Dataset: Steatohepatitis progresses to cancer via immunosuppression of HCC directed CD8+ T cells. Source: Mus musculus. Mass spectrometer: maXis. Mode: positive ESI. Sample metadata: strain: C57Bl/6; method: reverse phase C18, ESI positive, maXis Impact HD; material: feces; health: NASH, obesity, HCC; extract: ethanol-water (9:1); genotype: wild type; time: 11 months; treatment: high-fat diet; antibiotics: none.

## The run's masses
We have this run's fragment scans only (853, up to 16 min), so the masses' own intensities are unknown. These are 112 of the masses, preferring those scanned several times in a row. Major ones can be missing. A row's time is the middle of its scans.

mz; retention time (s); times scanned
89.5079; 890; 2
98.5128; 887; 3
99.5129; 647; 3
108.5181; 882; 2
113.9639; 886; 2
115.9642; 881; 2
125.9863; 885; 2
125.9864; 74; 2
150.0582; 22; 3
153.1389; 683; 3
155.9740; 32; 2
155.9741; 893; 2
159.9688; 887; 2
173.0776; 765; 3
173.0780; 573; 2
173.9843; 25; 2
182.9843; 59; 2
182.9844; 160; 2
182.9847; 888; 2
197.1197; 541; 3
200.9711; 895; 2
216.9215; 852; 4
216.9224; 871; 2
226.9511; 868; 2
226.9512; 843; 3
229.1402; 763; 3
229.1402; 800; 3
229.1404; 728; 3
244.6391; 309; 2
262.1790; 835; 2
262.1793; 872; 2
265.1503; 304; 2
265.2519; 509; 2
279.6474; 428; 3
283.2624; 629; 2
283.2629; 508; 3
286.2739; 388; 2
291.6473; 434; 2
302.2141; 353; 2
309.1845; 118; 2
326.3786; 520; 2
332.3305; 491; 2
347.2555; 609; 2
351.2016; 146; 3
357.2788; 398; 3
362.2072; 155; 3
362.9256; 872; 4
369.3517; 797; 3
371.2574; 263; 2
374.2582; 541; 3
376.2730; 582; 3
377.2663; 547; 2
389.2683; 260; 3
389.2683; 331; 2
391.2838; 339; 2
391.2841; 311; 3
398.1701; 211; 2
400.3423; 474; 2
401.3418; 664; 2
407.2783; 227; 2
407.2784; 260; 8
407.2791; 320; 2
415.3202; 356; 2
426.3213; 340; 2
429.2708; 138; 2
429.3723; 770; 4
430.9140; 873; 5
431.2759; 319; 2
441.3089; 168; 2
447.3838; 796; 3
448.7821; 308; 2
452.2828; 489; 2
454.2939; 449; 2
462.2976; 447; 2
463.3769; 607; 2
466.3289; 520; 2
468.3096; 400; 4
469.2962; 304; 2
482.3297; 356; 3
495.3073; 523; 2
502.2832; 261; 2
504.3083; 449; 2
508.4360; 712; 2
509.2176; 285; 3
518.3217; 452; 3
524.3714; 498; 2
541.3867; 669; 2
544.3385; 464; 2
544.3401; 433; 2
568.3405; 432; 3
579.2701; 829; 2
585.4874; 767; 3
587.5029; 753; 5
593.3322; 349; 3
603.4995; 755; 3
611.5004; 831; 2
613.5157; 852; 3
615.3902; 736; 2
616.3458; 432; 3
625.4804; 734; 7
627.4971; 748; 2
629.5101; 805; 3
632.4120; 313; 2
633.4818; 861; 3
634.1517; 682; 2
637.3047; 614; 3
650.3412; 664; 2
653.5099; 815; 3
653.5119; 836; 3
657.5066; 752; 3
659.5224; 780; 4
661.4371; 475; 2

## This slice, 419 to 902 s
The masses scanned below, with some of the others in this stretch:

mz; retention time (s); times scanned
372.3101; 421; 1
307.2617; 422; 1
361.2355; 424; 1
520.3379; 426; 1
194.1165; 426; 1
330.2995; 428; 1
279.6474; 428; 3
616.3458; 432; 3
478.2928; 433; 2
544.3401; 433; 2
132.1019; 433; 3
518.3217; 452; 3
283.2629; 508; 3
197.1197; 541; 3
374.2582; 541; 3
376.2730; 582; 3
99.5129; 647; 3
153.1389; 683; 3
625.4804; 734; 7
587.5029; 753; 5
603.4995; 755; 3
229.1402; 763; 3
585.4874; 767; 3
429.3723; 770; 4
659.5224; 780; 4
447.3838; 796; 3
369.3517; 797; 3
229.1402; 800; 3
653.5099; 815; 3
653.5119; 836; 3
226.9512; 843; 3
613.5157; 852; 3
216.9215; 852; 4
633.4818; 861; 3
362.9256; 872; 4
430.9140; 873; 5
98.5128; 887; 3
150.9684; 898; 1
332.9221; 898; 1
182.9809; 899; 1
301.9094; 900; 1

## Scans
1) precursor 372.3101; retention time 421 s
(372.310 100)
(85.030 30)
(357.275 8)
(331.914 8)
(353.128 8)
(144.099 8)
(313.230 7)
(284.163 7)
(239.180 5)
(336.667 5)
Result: Tentative composition C21H42NO4+.

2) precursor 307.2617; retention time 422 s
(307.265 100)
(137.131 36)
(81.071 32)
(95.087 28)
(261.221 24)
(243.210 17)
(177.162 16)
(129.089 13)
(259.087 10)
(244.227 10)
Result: The ion is C20H35O2+. A better scan would help confirm this.

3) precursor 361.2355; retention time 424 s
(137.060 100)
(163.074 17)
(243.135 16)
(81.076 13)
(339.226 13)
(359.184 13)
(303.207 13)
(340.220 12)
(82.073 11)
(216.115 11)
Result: Tentative composition C22H33O4+. A better scan would help confirm this.

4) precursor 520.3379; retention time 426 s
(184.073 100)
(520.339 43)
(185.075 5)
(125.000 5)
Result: Likely the lipid LPC 18:2 (C26H50NO7P, [M+H]+). Estimated probability 0.84.
Assigned peaks:
- m/z 125.000 C2H6O4P+
- m/z 184.073 C5H15NO4P+
- m/z 520.339 C26H51NO7P+ (precursor)

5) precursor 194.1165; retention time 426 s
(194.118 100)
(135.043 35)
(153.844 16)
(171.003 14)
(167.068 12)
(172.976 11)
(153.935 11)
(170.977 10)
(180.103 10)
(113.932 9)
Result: Tentative composition C11H16NO2+. A better scan would help confirm this.

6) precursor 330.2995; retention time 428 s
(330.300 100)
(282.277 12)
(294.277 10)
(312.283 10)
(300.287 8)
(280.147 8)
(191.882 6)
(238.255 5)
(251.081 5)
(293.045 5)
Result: Tentative composition C19H40NO3+.

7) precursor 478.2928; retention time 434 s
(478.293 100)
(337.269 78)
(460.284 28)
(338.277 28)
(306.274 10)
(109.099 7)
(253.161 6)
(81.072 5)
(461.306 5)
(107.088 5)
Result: The ion is C23H45NO7P+.

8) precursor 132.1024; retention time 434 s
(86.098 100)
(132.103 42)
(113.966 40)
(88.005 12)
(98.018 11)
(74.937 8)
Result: Tentative composition C6H14NO2+.

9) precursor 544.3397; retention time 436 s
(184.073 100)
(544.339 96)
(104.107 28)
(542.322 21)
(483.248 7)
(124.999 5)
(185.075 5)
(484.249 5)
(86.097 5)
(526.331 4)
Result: Likely the lipid LPC 20:4 (C28H50NO7P, [M+H]+). Estimated probability 0.72.
Assigned peaks:
- m/z 86.097 C5H12N+
- m/z 104.107 C5H14NO+
- m/z 124.999 C2H6O4P+
- m/z 184.073 C5H15NO4P+
- m/z 544.339 C28H51NO7P+ (precursor)

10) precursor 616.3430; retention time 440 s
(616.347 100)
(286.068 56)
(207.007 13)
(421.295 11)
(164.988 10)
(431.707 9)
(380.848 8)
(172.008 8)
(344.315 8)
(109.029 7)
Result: Ion C27H55NO12P+, likely [M+H]+ of C27H54NO12P; structure open. A better scan would help confirm this. Estimated probability 0.74.
Ranked candidates for C27H54NO12P [M+H]+:
- CCCCCCCCCCCCCCCC(=O)OCC(O)COP(=O)(O)OCCNCC1(O)OCC(O)C(O)C1O, p=0.28
- CCCCCCCCCCCCCCCC(=O)OC(CO)COP(=O)(O)OCCNCC1(O)OCC(O)C(O)C1O, p=0.09
- none of these, p=0.63
Assigned peaks:
- m/z 172.008 C2H6NO8+
- m/z 286.068 C8H17NO8P+
- m/z 344.315 C20H42NO3+
- m/z 421.295 C25H41O5+
- m/z 616.347 C27H55NO12P+ (precursor)

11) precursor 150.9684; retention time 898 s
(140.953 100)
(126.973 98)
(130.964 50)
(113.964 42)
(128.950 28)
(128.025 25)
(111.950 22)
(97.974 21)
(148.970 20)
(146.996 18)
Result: Likely inorganic or metal-containing ion. Estimated probability 0.65.

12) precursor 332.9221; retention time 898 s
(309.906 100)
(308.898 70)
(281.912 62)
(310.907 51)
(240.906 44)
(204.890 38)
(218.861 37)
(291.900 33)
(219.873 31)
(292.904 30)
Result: Likely inorganic or metal-containing ion. Estimated probability 0.65.

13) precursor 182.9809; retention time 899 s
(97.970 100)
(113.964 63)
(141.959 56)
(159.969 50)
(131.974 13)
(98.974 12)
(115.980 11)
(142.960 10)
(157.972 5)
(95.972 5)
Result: Likely inorganic or metal-containing ion. Estimated probability 0.80.

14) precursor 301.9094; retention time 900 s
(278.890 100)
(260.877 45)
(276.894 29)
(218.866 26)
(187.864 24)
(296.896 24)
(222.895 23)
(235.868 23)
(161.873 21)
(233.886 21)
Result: Likely inorganic or metal-containing ion. Estimated probability 0.65.

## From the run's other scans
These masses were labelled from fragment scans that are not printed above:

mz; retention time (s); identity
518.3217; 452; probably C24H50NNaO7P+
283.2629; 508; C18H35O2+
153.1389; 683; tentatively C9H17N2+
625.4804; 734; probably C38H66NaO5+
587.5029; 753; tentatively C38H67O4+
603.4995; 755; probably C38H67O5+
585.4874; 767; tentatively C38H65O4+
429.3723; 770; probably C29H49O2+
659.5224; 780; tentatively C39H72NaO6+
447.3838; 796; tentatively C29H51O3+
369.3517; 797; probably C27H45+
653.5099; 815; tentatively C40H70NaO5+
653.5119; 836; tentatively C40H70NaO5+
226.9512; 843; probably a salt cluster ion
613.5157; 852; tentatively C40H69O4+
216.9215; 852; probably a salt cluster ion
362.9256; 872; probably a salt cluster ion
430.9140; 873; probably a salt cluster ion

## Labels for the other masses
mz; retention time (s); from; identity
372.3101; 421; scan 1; tentatively C21H42NO4+
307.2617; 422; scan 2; probably C20H35O2+
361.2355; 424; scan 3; tentatively C22H33O4+
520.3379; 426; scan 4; likely LPC 18:2, C26H50NO7P [M+H]+
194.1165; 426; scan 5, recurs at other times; tentatively C11H16NO2+ (perhaps background, or a peak's tail)
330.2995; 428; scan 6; tentatively C19H40NO3+
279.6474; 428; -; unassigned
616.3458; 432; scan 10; probably C27H54NO12P [M+H]+
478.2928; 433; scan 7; probably C23H45NO7P+
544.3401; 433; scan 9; likely LPC 20:4, C28H50NO7P [M+H]+
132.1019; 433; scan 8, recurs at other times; tentatively C6H14NO2+ (perhaps background, or a peak's tail)
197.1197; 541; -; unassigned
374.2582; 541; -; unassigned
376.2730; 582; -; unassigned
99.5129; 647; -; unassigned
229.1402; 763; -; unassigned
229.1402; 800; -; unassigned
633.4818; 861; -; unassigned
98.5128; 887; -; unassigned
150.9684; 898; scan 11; probably an inorganic or metal-containing ion
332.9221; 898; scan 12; probably an inorganic or metal-containing ion
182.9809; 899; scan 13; probably an inorganic or metal-containing ion
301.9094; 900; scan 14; probably an inorganic or metal-containing ion